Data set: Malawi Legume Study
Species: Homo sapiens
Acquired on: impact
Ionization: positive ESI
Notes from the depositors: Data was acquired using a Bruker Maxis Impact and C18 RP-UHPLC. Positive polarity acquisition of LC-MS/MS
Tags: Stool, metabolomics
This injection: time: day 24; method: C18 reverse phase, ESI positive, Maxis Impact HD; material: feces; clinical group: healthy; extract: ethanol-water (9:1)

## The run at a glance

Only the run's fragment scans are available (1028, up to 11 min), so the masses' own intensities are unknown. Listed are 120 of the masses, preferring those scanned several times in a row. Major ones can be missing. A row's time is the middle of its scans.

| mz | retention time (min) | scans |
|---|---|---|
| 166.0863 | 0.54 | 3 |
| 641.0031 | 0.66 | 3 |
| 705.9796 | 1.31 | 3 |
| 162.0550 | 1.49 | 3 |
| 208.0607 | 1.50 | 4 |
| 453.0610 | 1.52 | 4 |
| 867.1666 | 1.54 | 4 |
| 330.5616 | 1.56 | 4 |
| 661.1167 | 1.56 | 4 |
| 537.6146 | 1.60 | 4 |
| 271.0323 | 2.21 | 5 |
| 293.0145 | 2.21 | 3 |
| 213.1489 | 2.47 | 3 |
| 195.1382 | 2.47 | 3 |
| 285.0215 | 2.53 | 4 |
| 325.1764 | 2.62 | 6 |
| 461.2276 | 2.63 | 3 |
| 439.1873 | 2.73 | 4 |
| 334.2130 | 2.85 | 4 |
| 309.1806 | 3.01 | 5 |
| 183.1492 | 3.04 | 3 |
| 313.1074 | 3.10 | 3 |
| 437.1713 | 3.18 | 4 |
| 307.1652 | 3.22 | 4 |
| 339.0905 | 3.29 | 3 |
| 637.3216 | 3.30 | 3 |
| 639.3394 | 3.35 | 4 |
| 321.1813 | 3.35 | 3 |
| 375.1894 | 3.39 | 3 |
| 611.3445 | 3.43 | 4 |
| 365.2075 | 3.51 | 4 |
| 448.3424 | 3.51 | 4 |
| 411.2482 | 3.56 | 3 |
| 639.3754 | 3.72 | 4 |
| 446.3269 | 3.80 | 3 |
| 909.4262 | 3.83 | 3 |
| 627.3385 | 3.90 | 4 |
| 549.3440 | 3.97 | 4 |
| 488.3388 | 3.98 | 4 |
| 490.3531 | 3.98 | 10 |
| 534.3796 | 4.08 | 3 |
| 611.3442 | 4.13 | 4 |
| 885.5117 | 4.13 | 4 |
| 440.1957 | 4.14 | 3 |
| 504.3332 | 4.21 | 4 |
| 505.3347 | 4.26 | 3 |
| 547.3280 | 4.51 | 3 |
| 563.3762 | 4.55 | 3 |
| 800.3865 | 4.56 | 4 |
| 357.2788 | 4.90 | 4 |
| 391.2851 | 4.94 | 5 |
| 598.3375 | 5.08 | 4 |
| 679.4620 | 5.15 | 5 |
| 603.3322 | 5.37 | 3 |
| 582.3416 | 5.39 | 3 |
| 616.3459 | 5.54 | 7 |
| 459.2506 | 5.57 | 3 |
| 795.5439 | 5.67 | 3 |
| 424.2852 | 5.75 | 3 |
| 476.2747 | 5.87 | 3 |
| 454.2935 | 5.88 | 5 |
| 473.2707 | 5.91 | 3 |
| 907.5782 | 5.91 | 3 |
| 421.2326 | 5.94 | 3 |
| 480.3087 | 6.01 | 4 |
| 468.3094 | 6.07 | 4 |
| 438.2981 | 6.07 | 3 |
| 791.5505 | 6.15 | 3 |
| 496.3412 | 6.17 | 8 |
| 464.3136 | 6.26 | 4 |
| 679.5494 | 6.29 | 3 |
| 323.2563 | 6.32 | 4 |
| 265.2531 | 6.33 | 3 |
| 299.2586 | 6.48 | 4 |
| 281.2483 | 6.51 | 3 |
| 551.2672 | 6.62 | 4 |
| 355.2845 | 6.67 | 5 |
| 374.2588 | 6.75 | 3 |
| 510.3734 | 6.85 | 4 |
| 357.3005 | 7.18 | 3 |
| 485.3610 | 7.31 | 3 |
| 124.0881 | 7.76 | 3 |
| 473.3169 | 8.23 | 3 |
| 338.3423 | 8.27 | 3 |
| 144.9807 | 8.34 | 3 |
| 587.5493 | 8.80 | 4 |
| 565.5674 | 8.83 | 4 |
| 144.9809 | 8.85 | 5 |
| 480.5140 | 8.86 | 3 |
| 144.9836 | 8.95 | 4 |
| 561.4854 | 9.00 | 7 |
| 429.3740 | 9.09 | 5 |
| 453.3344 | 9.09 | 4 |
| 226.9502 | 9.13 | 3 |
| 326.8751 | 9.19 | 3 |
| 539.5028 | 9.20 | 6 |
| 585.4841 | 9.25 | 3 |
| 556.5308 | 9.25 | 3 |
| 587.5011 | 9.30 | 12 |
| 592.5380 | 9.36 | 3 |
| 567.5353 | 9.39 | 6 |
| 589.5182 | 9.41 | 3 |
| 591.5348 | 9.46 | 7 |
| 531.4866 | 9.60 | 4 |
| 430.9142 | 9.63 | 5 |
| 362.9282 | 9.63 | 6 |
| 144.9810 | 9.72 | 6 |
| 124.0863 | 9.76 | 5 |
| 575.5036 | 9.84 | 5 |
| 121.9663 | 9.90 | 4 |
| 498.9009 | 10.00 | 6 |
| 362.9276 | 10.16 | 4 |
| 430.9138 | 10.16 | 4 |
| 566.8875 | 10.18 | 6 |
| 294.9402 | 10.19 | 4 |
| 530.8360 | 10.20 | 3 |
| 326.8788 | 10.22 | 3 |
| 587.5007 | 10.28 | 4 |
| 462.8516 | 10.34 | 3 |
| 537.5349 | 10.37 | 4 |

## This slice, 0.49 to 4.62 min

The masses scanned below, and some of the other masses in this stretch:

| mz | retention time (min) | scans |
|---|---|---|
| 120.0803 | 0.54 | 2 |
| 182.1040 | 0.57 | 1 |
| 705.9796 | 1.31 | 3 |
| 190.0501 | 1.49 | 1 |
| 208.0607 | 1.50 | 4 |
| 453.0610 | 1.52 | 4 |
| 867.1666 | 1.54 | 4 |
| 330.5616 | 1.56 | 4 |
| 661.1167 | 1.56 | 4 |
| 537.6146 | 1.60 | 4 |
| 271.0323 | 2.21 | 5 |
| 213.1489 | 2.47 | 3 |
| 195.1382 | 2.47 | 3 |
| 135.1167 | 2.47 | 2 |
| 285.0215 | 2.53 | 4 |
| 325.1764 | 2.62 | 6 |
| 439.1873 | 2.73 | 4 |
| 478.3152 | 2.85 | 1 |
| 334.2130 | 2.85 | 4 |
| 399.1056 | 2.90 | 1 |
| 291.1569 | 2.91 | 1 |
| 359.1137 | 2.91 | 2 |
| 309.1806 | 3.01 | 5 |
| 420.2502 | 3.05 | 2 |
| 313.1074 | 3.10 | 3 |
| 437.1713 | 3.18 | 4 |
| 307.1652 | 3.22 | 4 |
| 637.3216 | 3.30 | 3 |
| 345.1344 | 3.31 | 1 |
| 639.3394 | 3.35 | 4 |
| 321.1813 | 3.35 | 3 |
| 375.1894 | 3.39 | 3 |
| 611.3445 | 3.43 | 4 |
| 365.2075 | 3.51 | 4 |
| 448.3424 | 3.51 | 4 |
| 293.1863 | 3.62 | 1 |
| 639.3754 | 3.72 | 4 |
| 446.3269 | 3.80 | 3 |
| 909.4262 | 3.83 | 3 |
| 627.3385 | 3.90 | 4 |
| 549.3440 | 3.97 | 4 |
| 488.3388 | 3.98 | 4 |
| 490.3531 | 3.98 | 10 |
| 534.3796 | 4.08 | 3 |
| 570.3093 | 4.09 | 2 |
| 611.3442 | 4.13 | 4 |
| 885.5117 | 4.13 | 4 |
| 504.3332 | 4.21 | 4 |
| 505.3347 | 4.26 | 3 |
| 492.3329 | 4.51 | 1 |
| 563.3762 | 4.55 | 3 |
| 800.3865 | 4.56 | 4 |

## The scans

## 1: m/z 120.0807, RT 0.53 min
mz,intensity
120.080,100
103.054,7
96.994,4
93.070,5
The ion is C8H10N+. (p = 1.00).
Peaks: 93.070 C7H9+ loss of HCN; 103.054 C8H7+ loss of NH3; 120.080 C8H10N+ precursor

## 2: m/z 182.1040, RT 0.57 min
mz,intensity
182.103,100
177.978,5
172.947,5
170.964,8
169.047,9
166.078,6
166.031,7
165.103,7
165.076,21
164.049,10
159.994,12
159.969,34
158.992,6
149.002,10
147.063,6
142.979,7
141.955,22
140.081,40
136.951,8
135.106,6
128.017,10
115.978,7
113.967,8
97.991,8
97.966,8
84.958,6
The ion is C7H12N5O+. This scan alone may not settle the call.

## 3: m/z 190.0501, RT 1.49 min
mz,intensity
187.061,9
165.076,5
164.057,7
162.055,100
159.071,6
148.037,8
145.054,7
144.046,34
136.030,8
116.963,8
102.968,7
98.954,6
Ion C10H8NO3+, likely [M+H]+ of C10H7NO3; structure open. (p = 0.92).
Structure candidates for C10H7NO3 [M+H]+, most likely first: 9% Kynurenic acid, O=C(O)c1cc(=O)c2ccccc2[nH]1; 6% 8-hydroxy-2-quinolinecarboxylic acid, O=C(O)c1ccc2cccc(O)c2n1; 85% none of these
Peaks: 162.055 C9H8NO2+ loss of CO

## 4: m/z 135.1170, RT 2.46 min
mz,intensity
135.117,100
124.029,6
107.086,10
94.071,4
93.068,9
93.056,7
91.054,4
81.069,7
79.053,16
The ion is C10H15+. May be an in-source fragment. (p = 1.00).
Peaks: 79.053 C6H7+ loss of C4H8; 81.069 C6H9+ loss of C4H6; 91.054 C7H7+ loss of C3H8; 107.086 C8H11+ loss of C2H4; 135.117 C10H15+ precursor

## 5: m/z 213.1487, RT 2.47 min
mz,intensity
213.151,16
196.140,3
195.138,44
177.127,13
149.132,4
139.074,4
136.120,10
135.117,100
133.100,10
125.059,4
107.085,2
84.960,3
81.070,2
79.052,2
Level 3: related to the [M+H]+ ion of gamma-Decalactone, CCCCCCC1CCC(=O)O1, with +C2H2O (+42.0106 Da). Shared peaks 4, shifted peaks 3. Likely C12H20O3, observed as [M+H]+. The formula is firmer than the structure.
Peaks: 107.085 C8H11+; 135.117 C10H15+ loss of C2H6O3; 139.074 C8H11O2+ loss of C4H10O; 177.127 C12H17O+ loss of 2 H2O; 195.138 C12H19O2+ loss of H2O; 213.151 C12H21O3+ precursor

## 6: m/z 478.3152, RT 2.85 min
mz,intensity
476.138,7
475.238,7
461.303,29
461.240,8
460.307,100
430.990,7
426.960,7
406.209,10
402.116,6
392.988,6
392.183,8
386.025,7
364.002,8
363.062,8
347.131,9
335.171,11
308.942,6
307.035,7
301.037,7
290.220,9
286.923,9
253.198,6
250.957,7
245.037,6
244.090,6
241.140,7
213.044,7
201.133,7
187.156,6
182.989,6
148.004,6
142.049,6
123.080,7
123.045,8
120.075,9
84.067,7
Mass differences fit H2O to 460.307. Small ions: 123.045 C7H7O2+. No formula scored well. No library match.

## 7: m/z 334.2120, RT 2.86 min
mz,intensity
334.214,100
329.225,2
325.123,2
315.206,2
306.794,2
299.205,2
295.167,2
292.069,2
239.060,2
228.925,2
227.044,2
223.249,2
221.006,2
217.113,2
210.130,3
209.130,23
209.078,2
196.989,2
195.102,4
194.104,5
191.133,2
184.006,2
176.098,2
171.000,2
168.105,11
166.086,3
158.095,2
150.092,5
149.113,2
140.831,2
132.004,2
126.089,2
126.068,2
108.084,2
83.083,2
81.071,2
Small ions: 81.071 C6H9+. No formula scored well. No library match.

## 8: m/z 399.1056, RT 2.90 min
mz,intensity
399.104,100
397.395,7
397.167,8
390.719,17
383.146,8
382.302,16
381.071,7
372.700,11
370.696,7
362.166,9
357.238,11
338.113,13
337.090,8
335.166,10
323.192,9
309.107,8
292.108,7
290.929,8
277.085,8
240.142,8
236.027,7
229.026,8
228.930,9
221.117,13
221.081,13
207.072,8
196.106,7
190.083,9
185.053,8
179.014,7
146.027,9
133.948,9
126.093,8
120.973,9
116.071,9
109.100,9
Best ion formula, uncertain: C19H20NaO8+.

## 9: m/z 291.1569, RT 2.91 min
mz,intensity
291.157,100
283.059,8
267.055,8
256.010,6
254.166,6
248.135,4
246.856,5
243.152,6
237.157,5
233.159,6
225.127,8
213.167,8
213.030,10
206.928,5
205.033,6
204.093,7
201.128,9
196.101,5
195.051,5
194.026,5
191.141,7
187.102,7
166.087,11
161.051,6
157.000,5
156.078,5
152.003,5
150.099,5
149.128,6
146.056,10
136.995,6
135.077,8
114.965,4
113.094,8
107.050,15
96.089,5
Best ion formula, uncertain: C15H24NaO4+.

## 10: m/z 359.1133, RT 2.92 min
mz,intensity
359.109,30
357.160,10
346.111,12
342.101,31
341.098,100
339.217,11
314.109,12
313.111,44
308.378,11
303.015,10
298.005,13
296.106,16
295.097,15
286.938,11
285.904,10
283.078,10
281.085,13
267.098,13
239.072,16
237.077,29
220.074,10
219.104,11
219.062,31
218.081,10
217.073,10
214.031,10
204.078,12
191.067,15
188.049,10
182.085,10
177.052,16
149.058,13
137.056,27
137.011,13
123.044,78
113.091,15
The ion is C19H19O7+.

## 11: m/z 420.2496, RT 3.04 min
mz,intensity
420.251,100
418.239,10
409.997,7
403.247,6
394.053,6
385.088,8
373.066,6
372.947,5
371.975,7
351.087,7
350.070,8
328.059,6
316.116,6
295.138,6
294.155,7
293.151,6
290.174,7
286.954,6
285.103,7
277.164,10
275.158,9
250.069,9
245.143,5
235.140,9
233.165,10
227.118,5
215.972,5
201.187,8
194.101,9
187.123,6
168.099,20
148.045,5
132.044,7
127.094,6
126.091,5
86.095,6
Small ions: 86.095 C5H12N+. No formula scored well. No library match.

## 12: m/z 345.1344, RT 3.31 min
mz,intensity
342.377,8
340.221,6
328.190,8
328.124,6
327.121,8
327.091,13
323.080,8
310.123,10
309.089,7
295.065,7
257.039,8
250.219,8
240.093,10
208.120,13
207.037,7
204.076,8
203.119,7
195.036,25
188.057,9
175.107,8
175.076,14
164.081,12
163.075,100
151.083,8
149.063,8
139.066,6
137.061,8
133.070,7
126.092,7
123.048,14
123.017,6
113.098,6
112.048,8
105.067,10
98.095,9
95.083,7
The ion is C19H21O6+. (p = 0.91).
Peaks: 163.075 C10H11O2+; 175.076 C11H11O2+; 327.121 C19H19O5+ loss of H2O

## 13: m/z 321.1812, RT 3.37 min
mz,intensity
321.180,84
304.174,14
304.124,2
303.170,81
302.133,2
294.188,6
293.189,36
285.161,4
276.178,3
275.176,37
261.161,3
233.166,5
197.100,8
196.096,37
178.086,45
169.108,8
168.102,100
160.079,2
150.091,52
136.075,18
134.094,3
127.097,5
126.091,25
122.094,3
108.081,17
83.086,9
The ion is C17H25N2O4+. (p = 1.00).
Peaks: 83.086 C6H11+; 108.081 C7H10N+; 126.091 C7H12NO+; 136.075 C8H10NO+; 150.091 C9H12NO+; 168.102 C9H14NO2+; 178.086 C10H12NO2+; 196.096 C10H14NO3+; 233.166 C14H21N2O+ loss of C3H4O3; 275.176 C16H23N2O2+ loss of CH2O2; 303.170 C17H23N2O3+ loss of H2O; 321.180 C17H25N2O4+ precursor

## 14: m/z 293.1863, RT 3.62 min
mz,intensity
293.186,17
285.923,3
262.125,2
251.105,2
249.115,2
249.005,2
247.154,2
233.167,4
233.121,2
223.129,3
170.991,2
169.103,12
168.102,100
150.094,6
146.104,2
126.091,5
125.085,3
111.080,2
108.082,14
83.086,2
The ion is C16H25N2O3+. (p = 0.98).
Peaks: 108.082 C7H10N+; 126.091 C7H12NO+; 168.102 C9H14NO2+; 293.186 C16H25N2O3+ precursor

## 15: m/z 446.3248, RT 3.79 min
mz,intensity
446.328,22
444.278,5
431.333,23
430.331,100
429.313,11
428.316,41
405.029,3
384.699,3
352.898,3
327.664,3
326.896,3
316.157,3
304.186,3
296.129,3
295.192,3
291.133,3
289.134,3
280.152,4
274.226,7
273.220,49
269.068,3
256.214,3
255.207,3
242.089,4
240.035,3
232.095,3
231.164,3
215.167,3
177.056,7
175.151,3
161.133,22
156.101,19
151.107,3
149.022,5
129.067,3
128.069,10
The ion is C27H44NO4+.

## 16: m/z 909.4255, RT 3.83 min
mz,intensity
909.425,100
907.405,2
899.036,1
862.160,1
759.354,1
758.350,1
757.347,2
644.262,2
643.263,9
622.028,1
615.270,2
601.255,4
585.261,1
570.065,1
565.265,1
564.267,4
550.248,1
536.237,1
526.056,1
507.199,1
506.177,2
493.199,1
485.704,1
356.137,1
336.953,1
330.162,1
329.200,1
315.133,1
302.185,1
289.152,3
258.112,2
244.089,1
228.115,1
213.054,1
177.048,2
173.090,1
Best ion formula, uncertain: C50H61N4O12+. Another ion of the same compound would help confirm this. (p = 0.51).
Peaks: 213.054 C13H9O3+; 258.112 C15H16NO3+; 302.185 C17H24N3O2+; 315.133 C17H19N2O4+; 330.162 C21H20N3O+; 570.065 C29H16NO12+; 909.425 C50H61N4O12+ precursor

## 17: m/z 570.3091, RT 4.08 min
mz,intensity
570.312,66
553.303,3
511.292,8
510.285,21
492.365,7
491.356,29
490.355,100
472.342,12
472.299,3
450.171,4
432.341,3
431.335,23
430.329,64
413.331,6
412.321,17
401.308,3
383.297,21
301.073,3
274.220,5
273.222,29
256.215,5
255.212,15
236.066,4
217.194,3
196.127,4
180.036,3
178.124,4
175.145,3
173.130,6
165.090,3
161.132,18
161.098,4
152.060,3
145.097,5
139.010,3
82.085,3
Ion C29H48NO8S+, likely [M+H]+ of C29H47NO8S; structure open. (p = 0.93). Likely class: Steroids and steroid derivatives.
Peaks: 161.132 C12H17+; 273.222 C19H29O+; 274.220 C15H32NOS+; 472.342 C29H46NO4+ loss of H2O4S; 490.355 C29H48NO5+ loss of SO3; 510.285 C27H44NO6S+ loss of C2H4O2; 570.312 C29H48NO8S+ precursor

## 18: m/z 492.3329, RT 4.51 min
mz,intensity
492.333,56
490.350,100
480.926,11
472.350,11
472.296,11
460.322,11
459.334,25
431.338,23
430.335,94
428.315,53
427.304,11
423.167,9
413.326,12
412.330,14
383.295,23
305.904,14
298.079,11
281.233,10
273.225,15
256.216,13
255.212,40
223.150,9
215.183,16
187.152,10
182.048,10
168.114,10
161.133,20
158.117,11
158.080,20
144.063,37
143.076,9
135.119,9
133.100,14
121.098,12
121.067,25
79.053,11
Mass differences fit CH2O2 + H2O to 428.315. Small ions: 161.133 C12H17+. No formula scored well. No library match.

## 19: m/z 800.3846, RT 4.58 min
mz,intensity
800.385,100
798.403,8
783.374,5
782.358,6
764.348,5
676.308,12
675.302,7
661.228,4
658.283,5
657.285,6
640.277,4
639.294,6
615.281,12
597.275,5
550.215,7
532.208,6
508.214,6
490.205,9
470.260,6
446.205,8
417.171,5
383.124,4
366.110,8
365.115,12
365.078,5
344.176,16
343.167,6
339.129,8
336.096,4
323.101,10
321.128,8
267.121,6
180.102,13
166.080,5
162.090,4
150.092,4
Small ions: 150.092 C9H12NO+. No formula scored well. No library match.

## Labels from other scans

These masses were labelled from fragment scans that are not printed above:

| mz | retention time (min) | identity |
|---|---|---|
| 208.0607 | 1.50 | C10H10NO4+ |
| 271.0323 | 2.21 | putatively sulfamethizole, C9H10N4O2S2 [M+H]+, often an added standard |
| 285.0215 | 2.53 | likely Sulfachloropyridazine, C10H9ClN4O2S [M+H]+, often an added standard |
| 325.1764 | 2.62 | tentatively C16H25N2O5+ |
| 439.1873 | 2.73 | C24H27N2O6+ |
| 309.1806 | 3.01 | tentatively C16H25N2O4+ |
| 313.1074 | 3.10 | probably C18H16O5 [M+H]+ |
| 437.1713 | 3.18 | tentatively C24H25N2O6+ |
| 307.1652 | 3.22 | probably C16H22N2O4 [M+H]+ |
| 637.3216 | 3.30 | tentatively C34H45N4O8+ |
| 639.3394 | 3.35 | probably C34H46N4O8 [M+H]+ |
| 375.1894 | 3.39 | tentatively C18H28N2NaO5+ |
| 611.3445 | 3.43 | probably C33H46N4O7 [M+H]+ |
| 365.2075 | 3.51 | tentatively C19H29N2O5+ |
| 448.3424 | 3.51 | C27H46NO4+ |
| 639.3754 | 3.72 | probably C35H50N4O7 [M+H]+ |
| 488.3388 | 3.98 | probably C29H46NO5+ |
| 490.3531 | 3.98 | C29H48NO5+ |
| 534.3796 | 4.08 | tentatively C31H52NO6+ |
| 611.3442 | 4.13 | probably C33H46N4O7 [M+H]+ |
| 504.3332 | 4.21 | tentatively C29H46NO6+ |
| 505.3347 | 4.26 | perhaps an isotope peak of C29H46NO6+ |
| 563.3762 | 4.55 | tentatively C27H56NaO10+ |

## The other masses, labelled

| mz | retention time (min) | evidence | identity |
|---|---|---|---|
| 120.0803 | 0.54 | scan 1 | C8H10N+ |
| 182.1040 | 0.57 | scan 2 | probably C7H12N5O+ |
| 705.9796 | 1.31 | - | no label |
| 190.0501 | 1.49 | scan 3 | probably C10H7NO3 [M+H]+ |
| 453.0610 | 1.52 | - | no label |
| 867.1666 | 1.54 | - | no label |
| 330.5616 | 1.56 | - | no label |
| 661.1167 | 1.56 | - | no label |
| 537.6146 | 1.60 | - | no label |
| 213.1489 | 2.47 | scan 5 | probably C12H20O3 [M+H]+ |
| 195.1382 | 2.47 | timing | probably [M+H-H2O]+ of the molecule that gives 213.1489 (C12H20O3) |
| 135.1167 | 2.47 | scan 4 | C10H15+ |
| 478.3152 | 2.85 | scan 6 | no label |
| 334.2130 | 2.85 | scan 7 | no label |
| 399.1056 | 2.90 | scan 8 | tentatively C19H20NaO8+ |
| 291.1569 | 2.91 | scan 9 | tentatively C15H24NaO4+ |
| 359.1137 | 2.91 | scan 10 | probably C19H19O7+ |
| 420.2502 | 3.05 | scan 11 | no label |
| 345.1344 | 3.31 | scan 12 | C19H21O6+ |
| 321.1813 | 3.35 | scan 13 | C17H25N2O4+ |
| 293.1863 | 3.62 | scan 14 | C16H25N2O3+ |
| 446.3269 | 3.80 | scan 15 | probably C27H44NO4+ |
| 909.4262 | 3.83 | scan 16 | tentatively C50H61N4O12+ |
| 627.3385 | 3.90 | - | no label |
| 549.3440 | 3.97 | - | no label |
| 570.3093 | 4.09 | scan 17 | probably C29H47NO8S [M+H]+ |
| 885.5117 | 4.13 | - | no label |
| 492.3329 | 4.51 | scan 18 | no label |
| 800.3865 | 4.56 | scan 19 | no label |

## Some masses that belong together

- At 2.47 min, 2 masses probably come from one molecule, C12H20O3: 213.1489 [M+H]+ and 195.1382 [M+H-H2O]+.